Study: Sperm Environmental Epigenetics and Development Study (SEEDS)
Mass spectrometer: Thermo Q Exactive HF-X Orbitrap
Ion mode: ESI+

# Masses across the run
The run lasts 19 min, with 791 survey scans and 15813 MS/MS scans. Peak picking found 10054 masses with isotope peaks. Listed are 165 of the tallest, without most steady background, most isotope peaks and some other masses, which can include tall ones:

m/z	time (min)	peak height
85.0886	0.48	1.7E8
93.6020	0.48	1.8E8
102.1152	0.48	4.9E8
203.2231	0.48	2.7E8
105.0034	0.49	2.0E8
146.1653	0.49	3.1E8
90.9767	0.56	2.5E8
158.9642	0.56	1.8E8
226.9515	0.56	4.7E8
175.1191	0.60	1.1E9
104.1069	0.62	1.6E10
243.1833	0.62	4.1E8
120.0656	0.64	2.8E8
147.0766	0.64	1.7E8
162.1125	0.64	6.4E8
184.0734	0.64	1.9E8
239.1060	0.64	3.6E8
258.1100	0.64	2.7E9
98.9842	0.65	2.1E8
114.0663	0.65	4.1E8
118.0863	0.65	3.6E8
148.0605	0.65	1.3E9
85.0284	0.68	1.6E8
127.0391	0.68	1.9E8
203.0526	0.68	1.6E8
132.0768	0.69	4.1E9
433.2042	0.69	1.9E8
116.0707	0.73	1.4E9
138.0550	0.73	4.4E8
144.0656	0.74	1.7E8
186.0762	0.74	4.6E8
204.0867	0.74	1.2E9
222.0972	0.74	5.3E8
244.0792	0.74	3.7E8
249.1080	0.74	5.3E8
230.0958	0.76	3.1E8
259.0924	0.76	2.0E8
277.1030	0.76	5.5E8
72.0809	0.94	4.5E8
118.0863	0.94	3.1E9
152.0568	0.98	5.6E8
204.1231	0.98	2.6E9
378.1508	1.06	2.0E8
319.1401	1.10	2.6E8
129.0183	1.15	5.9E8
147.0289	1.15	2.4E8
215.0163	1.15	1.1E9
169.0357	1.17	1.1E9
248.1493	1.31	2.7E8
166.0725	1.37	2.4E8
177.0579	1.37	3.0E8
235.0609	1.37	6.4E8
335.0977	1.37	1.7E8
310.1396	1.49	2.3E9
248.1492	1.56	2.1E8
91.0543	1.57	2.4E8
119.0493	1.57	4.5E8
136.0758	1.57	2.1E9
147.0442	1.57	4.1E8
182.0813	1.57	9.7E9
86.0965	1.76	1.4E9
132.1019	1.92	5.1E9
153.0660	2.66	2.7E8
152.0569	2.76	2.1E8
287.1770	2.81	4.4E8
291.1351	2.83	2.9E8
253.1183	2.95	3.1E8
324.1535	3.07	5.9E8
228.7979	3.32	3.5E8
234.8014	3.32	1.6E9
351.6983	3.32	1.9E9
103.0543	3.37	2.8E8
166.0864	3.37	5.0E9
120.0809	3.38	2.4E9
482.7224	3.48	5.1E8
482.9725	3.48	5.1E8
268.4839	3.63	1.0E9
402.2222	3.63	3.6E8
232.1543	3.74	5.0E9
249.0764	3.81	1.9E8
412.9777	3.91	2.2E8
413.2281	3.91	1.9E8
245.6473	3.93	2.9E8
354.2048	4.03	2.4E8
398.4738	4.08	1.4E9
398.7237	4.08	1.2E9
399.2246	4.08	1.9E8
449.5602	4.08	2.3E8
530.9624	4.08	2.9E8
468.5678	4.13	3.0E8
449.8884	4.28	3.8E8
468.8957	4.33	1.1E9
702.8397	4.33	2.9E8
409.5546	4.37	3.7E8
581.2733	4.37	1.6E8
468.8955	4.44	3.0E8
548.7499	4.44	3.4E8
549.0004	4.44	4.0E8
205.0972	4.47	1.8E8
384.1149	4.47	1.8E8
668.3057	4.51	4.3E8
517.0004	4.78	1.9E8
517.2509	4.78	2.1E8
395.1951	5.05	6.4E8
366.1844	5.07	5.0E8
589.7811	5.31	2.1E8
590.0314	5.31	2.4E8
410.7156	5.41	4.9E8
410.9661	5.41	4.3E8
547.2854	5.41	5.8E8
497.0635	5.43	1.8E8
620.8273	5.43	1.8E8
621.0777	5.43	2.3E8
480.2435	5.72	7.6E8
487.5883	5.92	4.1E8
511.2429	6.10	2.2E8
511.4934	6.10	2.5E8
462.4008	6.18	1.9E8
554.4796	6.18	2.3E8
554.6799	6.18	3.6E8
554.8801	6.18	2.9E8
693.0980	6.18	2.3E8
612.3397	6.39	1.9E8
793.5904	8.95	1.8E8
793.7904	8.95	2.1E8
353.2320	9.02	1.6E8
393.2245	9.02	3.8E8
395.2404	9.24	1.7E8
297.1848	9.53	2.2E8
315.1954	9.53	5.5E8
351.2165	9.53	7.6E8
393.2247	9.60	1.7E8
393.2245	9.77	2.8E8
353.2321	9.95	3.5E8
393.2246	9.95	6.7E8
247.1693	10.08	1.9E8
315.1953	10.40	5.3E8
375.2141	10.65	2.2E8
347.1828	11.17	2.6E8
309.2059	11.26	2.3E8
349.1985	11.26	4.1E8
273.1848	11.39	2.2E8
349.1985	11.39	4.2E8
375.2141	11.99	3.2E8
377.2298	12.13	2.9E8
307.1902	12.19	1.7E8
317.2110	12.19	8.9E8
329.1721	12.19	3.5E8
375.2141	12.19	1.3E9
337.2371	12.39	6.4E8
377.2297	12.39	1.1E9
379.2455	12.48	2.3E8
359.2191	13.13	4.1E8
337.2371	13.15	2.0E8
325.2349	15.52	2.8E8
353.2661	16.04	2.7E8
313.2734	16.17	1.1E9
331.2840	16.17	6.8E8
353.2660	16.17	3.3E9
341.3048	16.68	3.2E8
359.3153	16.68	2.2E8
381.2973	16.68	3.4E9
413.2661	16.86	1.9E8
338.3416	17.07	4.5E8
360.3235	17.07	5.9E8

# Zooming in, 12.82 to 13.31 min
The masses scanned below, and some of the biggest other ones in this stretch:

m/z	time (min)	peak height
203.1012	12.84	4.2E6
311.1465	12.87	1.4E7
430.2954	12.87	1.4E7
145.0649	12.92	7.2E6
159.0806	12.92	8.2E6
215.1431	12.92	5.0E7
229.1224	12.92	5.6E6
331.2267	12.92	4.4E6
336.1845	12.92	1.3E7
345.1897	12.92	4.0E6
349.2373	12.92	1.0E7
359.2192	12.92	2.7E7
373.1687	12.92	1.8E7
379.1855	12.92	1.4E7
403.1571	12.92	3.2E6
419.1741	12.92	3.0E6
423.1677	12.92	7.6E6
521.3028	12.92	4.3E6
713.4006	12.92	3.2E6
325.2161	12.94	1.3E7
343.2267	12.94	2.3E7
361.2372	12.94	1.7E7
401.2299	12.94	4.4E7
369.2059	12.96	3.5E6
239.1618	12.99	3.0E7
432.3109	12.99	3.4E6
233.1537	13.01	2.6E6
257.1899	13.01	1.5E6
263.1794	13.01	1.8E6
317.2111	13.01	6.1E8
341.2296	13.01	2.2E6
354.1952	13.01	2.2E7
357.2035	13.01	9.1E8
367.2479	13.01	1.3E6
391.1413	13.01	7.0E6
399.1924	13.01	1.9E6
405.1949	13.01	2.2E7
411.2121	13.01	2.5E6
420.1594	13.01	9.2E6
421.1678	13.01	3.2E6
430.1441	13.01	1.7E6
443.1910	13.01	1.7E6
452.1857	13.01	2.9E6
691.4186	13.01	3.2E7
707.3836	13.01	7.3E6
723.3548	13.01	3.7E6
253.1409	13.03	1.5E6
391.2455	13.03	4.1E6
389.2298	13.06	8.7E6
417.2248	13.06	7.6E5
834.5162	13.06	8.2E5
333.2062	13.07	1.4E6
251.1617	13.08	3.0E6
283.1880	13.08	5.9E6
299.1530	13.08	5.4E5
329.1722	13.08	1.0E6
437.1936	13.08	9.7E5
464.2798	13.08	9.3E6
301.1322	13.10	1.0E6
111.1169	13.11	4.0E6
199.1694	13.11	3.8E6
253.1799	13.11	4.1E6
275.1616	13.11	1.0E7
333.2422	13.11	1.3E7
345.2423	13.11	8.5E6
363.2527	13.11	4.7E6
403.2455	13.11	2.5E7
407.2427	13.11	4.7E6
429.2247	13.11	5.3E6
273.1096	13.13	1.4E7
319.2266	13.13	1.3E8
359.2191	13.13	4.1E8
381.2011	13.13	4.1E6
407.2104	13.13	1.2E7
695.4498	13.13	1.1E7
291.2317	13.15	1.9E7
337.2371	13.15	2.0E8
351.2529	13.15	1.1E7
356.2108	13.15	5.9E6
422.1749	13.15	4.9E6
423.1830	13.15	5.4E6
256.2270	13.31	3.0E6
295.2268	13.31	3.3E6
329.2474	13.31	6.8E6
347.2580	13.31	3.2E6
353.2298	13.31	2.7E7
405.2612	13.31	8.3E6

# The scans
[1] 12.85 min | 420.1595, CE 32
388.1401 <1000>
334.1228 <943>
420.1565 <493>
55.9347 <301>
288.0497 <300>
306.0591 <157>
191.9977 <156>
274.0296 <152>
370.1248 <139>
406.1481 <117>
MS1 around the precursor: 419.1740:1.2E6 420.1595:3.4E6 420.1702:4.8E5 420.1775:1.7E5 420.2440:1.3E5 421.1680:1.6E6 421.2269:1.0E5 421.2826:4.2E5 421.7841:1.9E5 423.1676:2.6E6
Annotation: Probably not a sample metabolite as such: iron adduct ion, FeC18H35NO4Cl+.

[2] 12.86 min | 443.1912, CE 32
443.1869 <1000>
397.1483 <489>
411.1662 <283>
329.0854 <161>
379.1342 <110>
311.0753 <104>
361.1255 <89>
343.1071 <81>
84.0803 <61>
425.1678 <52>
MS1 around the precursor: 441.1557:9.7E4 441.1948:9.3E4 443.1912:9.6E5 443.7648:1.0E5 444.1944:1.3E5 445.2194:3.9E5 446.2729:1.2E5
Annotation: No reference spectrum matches. No formula scored well. Neutral losses: CH4O to 411.1662. Small ions: 84.0803 C5H10N+.

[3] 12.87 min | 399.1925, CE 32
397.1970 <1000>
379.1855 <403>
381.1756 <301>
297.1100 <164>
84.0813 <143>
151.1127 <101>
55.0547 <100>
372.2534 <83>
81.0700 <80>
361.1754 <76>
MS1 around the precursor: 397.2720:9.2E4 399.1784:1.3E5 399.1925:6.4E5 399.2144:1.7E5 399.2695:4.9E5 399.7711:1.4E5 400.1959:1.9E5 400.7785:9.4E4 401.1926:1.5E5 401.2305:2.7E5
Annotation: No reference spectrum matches. No formula scored well. Neutral losses: HF to 379.1855. Small ions: 84.0813 C5H10N+, 81.0700 C6H9+, 55.0547 C4H7+. The spectrum may be mixed.

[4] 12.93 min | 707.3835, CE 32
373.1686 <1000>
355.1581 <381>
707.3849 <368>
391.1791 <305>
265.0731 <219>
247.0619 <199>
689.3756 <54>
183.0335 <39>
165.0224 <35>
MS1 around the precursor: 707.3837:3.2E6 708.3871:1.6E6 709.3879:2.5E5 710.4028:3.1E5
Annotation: Formula only (level 4): C37H48F2N8O4, [M+H]+.
Peaks:
689.3756 C37H47F2N8O3+ (loss of H2O)
707.3849 C37H49F2N8O4+ precursor

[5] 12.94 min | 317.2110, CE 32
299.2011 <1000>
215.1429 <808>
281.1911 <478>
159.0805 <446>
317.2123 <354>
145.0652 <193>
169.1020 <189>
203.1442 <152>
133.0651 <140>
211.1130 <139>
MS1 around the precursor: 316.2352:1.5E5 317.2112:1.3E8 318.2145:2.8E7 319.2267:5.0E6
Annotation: Ion formula C20H29O3+; adduct and structure open. Possibly formed in the source.
Peaks:
133.0651 C9H9O+
145.0652 C10H9O+
159.0805 C11H11O+
169.1020 C13H13+
203.1442 C14H19O+
215.1429 C15H19O+
281.1911 C20H25O+ (loss of 2 H2O)
299.2011 C20H27O2+ (loss of H2O)
317.2123 C20H29O3+ precursor

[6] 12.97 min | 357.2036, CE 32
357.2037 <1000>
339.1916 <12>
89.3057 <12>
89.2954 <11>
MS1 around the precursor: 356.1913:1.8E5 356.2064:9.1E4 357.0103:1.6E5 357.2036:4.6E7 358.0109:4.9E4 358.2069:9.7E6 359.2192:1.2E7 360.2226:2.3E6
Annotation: Ion formula C20H30NaO4+; adduct and structure open. Another ion of the same compound would help confirm this.

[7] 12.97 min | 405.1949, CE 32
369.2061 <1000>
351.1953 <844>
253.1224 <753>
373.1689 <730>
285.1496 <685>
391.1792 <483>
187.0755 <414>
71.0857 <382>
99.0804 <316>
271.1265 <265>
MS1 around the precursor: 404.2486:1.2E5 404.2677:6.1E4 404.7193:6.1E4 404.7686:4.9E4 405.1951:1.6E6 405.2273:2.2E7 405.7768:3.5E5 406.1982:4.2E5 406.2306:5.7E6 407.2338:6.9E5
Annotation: Probably not a sample metabolite as such: calcium adduct ion, CaC18H36NO4Cl+. The spectrum may be mixed.

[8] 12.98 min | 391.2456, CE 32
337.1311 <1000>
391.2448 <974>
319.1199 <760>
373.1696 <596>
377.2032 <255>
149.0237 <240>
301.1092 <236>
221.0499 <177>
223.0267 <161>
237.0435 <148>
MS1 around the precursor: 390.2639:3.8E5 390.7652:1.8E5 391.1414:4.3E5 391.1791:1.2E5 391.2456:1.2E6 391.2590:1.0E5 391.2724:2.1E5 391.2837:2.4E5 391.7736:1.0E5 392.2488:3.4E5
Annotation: Ion formula probably C21H36NaO5+. Another ion of the same compound would help confirm this. Much of the strong signal is not assigned to this ion. The spectrum may be mixed.

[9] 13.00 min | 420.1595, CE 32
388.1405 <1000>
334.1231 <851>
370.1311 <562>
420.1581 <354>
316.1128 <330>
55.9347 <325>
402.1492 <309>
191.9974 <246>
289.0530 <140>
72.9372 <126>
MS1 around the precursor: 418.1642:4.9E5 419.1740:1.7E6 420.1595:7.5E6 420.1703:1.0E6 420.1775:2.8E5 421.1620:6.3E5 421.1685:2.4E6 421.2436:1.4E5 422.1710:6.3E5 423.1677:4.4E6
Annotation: Probably not a sample metabolite as such: iron adduct ion, FeC18H35NO4Cl+.

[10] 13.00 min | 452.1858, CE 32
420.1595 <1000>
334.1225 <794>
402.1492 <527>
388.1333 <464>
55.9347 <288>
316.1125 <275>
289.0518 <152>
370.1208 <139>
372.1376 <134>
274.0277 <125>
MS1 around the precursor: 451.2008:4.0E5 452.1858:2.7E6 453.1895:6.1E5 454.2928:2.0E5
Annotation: Probably not a sample metabolite as such: iron adduct ion, FeC17H37N4O4Cl+.

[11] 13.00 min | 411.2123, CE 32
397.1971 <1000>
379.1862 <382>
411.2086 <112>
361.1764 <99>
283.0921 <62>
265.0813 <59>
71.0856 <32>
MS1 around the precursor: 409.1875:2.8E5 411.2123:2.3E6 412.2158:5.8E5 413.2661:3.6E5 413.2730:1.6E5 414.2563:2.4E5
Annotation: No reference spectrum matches. No formula scored well. Neutral losses: CH4O to 379.1862.

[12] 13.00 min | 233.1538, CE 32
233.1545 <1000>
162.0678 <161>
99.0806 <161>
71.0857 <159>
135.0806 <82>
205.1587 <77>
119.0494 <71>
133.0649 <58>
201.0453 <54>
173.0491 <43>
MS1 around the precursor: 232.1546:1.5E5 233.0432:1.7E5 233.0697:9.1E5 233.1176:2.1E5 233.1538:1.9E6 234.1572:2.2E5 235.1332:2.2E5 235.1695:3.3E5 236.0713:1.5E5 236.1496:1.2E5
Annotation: Ion formula C15H21O2+; adduct and structure open. Possibly formed in the source.
Peaks:
71.0857 C5H11+
99.0806 C6H11O+
119.0494 C8H7O+
133.0649 C9H9O+
135.0806 C9H11O+ (loss of C6H10O)
162.0678 C10H10O2+•
205.1587 C14H21O+ (loss of CO)
233.1545 C15H21O2+ precursor

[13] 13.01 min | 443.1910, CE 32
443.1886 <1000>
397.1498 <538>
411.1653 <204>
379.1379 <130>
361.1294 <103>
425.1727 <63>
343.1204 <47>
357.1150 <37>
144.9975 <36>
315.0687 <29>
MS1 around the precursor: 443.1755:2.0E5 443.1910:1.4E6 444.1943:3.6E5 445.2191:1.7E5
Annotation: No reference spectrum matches. No formula scored well. Neutral losses: CH4O to 411.1653, C2H6O to 397.1498.

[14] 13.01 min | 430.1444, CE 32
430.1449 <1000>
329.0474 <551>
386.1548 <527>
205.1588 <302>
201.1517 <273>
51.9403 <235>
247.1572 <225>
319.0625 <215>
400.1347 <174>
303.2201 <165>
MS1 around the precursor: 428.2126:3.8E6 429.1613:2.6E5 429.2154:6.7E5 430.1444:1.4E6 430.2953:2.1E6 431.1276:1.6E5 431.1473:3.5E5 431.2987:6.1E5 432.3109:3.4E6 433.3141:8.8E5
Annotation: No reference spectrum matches. No formula scored well. Neutral losses: CH2O to 400.1347, CO2 to 386.1548. The spectrum may be mixed.

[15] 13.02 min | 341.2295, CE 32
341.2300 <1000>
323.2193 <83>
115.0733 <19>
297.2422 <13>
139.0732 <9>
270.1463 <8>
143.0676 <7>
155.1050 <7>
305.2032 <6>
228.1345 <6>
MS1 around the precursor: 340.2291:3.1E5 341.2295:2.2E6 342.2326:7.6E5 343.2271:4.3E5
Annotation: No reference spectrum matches. No formula scored well. Neutral losses: H2O to 323.2193.

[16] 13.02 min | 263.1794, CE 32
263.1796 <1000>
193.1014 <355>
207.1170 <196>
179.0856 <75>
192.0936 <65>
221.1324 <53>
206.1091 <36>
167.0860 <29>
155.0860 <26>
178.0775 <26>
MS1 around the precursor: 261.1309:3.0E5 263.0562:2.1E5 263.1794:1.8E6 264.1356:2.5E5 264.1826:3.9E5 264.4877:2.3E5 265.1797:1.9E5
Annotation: Ion formula C20H23+; adduct and structure open.
Peaks:
155.0860 C12H11+
167.0860 C13H11+ (loss of C7H12)
179.0856 C14H11+ (loss of C6H12)
192.0936 C15H12+•
193.1014 C15H13+ (loss of C5H10)
206.1091 C16H14+•
207.1170 C16H15+ (loss of C4H8)
221.1324 C17H17+ (loss of C3H6)
263.1796 C20H23+ precursor

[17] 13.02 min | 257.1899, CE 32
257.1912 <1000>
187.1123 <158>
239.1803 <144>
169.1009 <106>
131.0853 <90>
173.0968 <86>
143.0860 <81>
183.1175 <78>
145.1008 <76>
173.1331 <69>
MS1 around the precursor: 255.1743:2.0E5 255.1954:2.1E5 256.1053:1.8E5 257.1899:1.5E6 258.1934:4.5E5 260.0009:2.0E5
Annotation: Ion formula C18H25O+; adduct and structure open.
Peaks:
131.0853 C10H11+
143.0860 C11H11+
145.1008 C11H13+
169.1009 C13H13+ (loss of C5H12O)
173.0968 C12H13O+ (loss of C6H12)
173.1331 C13H17+ (loss of C5H8O)
183.1175 C14H15+ (loss of C4H10O)
187.1123 C13H15O+ (loss of C5H10)
239.1803 C18H23+ (loss of H2O)
257.1912 C18H25O+ precursor

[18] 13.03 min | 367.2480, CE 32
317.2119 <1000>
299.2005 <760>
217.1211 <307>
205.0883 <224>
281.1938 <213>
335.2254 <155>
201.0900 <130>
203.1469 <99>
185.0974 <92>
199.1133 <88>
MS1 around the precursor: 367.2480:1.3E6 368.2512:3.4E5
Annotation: Ion formula C21H35O5+; adduct and structure open. Another ion of the same compound would help confirm this.
Peaks:
299.2005 C20H27O2+
317.2119 C20H29O3+

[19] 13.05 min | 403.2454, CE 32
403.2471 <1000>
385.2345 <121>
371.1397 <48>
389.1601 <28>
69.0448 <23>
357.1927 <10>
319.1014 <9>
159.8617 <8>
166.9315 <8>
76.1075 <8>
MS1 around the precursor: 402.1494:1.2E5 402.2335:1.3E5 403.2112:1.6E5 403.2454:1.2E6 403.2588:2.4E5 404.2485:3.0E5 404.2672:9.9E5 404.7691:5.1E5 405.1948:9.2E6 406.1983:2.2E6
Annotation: Ion C22H36NaO5+, likely [M+Na]+ of C22H36O5; structure open. Likely class: Fatty Acyls. A better scan would help confirm this.
Peaks:
385.2345 C22H34NaO4+ (loss of H2O)
403.2471 C22H36NaO5+ precursor

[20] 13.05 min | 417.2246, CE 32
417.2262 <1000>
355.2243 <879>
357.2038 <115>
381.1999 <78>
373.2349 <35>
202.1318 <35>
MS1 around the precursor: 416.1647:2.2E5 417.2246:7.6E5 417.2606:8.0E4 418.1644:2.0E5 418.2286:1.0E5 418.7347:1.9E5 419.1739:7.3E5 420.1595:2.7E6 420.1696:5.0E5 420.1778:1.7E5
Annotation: Ion formula C22H34NaO6+; adduct and structure open. A better scan would help confirm this.
Possible structures for C22H34O6 [M+Na]+ (probability):
CC(=O)OCC1=CC(O)C2C(C)(C)CCCC2(C)C12CCC(C)(CC(=O)O)O2 (6%)
CC(=O)OCC1=CCC2C(C)(CO)CCCC2(C)C12CCC(C)(CC(=O)O)O2 (in silico) (6%)
something else (88%)
Peaks:
355.2243 C21H32NaO3+ (loss of CH2O3)
357.2038 C20H30NaO4+ (loss of C2H4O2)
417.2262 C22H34NaO6+ precursor

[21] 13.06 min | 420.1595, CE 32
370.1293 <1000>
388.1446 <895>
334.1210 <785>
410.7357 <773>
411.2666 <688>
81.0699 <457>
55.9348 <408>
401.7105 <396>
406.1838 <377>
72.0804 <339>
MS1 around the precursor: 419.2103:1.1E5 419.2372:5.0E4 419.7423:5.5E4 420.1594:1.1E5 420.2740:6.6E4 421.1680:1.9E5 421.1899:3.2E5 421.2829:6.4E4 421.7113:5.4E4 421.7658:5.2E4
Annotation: Probably not a sample metabolite as such: iron adduct ion, FeC18H35NO4Cl+. A better scan would help confirm this. The spectrum may be mixed.

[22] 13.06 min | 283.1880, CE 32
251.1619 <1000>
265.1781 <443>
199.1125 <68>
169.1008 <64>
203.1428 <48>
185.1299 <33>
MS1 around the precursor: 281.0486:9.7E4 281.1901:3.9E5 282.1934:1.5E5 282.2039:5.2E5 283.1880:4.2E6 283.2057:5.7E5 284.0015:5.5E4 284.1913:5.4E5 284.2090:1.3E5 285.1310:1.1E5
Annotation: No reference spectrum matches. Tentative formulas, best first: C14H28NaO4+, score 0.36. Neutral losses: H2O to 265.1781, CH4O to 251.1619.

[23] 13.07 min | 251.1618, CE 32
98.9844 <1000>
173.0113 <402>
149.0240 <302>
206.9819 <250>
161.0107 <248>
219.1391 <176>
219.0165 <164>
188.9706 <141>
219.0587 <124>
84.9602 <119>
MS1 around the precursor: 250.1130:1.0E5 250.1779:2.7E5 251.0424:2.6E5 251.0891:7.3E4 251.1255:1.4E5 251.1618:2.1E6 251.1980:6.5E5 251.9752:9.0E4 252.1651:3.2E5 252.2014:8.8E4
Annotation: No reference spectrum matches. No formula scored well.

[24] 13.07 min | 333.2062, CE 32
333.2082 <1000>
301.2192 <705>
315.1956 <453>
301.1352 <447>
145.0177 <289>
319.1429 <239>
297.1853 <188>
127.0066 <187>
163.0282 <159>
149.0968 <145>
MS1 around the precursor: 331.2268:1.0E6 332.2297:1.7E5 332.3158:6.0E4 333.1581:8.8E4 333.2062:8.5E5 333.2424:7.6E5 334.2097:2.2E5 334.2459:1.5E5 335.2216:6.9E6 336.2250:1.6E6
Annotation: Ion formula C20H29O4+; adduct and structure open. A better scan would help confirm this. The spectrum may be mixed.

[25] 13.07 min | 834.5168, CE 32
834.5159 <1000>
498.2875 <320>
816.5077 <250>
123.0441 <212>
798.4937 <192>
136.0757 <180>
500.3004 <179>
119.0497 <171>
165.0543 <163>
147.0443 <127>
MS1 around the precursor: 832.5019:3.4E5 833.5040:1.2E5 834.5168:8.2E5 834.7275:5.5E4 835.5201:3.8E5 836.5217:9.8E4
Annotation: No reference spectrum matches. No formula scored well. Neutral losses: H2O to 816.5077. Small ions: 136.0757 C8H10NO+, 123.0441 C7H7O2+. Commonly read as 136.0757 (tyrosine immonium), though other structures fit.

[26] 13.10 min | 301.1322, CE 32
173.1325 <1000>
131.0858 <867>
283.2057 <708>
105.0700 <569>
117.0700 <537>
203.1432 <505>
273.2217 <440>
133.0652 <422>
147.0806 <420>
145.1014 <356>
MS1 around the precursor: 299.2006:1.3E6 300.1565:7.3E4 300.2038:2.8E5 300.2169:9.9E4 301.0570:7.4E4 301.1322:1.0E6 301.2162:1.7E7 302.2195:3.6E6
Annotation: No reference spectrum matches. No formula scored well. Small ions: 145.1014 C11H13+, 131.0858 C10H11+, 117.0700 C9H9+, 105.0700 C8H9+. The spectrum may be mixed.

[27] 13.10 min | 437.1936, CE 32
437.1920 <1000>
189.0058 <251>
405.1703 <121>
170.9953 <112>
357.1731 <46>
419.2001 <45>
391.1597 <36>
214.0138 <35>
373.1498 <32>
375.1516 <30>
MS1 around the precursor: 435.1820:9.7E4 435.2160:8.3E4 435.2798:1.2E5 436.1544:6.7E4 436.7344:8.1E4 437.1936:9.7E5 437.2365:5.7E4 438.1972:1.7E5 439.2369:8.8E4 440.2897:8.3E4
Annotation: Ion formula probably C24H30NaO6+. Another ion of the same compound would help confirm this.

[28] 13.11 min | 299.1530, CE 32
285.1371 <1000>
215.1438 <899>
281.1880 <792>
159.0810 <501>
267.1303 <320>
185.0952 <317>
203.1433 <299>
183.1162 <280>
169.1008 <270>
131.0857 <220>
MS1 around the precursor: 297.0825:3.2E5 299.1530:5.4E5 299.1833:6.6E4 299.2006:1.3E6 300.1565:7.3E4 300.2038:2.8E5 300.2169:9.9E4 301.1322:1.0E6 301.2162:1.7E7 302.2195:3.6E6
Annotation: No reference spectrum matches. No formula scored well. Small ions: 169.1008 C13H13+, 131.0857 C10H11+. The spectrum may be mixed.

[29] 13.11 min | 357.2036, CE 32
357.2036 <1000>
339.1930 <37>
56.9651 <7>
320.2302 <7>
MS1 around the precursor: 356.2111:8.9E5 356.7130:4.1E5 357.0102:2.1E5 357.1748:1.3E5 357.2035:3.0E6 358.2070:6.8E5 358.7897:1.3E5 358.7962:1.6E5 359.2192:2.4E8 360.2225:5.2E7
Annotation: Ion C20H30NaO4+, likely [M+Na]+ of C20H30O4; structure open. A better scan would help confirm this.
Peaks:
339.1930 C20H28NaO3+ (loss of H2O)
357.2036 C20H30NaO4+ precursor

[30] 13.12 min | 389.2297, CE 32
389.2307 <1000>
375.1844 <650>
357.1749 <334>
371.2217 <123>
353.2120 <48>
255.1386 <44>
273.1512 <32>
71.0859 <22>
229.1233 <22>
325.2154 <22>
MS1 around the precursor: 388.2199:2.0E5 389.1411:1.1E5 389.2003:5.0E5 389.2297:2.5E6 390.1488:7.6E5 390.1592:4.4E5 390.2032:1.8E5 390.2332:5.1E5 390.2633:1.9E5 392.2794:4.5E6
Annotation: Ion formula C21H34NaO5+; adduct and structure open. A better scan would help confirm this.

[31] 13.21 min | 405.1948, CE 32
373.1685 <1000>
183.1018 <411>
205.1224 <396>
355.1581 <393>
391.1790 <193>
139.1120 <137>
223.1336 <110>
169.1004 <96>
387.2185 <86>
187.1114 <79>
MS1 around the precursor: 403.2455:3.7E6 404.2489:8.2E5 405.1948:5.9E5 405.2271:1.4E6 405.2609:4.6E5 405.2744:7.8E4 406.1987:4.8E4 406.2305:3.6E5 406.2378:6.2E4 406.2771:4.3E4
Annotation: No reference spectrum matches. Tentative formulas, best first: C19H33O7S+, score 0.08. Neutral losses: CH4O to 373.1685. Small ions: 139.1120 C9H15O+. The spectrum may be mixed.

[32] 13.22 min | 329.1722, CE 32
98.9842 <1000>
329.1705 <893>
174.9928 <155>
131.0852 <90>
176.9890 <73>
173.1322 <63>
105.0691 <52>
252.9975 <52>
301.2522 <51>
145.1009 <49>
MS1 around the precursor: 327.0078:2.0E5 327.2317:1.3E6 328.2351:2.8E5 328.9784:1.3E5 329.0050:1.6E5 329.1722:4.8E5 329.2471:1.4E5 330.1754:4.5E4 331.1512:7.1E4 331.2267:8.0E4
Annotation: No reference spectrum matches. Tentative formulas, best first: C13H30O7P+, score 0.36. Small ions: 173.1322 C13H17+, 131.0852 C10H11+.

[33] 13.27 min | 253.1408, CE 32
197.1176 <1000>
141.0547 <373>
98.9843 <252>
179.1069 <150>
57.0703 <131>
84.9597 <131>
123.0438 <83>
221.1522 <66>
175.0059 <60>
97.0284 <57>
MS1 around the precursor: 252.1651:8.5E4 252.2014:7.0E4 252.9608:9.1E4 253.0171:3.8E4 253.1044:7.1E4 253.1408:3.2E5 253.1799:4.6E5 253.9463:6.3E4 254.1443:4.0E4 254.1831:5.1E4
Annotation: Ion formula probably C12H22NaO4+. Another ion of the same compound would help confirm this. The spectrum may be mixed.
Peaks:
57.0703 C4H9+
97.0284 C5H5O2+
123.0438 C7H7O2+
141.0547 C7H9O3+
179.1069 C11H15O2+
197.1176 C11H17O3+

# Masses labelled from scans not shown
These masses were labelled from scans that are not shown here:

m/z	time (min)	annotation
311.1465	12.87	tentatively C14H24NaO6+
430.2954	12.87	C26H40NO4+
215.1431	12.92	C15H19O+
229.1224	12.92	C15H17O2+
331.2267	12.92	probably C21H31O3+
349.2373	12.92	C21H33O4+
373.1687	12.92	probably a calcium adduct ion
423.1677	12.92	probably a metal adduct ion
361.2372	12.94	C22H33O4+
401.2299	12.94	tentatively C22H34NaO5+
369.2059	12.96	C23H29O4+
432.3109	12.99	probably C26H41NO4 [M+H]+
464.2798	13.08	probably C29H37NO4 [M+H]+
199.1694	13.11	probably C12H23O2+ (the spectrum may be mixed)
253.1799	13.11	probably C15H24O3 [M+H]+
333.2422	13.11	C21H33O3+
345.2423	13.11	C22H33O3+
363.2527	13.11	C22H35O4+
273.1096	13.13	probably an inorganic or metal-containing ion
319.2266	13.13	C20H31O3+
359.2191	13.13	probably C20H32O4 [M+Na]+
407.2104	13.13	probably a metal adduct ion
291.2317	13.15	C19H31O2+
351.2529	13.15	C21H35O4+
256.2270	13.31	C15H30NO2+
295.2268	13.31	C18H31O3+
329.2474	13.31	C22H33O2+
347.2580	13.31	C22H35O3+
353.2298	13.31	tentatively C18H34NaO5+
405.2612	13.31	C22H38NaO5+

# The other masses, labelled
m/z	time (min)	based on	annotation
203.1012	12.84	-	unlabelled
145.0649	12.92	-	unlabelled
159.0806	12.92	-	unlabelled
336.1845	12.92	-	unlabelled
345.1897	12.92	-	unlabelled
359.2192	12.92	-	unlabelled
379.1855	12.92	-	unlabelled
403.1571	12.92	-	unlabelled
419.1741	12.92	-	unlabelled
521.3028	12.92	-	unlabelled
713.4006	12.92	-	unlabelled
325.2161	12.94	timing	probably [M+H-2H2O]+ of the molecule that gives 361.2372 (C22H32O4)
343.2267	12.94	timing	probably [M+H-H2O]+ of the molecule that gives 361.2372 (C22H32O4)
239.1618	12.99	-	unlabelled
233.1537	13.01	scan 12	C15H21O2+
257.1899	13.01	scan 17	C18H25O+
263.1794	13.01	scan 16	C20H23+
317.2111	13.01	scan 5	C20H29O3+
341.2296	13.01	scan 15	unlabelled
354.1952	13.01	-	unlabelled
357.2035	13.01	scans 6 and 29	probably C20H30O4 [M+Na]+
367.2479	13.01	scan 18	probably C21H35O5+
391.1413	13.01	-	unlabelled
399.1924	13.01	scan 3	unlabelled
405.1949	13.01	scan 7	probably a calcium adduct ion
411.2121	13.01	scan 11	unlabelled
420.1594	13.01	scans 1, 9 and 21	probably an iron adduct ion
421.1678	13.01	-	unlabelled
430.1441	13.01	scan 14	unlabelled
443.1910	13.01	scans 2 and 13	unlabelled
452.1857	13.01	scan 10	probably an iron adduct ion
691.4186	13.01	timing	probably [2M+Na]+ of the molecule that gives 357.2035 (C20H30O4)
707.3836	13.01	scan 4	probably C37H48F2N8O4 [M+H]+
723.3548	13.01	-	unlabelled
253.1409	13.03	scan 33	tentatively C12H22NaO4+ (the spectrum may be mixed)
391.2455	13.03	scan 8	tentatively C21H36NaO5+ (the spectrum may be mixed)
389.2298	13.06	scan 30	probably C21H34NaO5+
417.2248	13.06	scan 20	probably C22H34NaO6+
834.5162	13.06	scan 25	unlabelled
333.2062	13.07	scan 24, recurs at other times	probably C20H29O4+ (the spectrum may be mixed) (perhaps background, or a peak's tail)
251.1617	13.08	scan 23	unlabelled
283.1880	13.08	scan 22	unlabelled
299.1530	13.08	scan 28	unlabelled
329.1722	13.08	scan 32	unlabelled
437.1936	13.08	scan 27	tentatively C24H30NaO6+
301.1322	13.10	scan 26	unlabelled
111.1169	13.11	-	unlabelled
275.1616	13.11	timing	probably [M+Na]+ of the molecule that gives 253.1799 (C15H24O3)
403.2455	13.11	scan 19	probably C22H36O5 [M+Na]+
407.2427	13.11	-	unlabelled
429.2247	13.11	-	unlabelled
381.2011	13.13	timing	probably [M+2Na-H]+ of the molecule that gives 359.2191 (C20H32O4)
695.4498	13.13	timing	probably [2M+Na]+ of the molecule that gives 359.2191 (C20H32O4)
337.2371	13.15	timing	probably [M+H]+ of the molecule that gives 359.2191 (C20H32O4)
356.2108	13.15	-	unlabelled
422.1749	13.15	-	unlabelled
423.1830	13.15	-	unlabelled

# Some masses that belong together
- At 12.94 min, 3 masses probably come from one molecule, C22H32O4: 361.2372 [M+H]+, 343.2267 [M+H-H2O]+ and 325.2161 [M+H-2H2O]+.
- At 13.01 min, 2 masses probably come from one molecule, C20H30O4: 357.2035 [M+Na]+ and 691.4186 [2M+Na]+.
- At 13.11 min, 2 masses probably come from one molecule, C15H24O3: 253.1799 [M+H]+ and 275.1616 [M+Na]+.
- At 13.13 min, 4 masses probably come from one molecule, C20H32O4: 359.2191 [M+Na]+, 337.2371 [M+H]+, 381.2011 [M+2Na-H]+ and 695.4498 [2M+Na]+.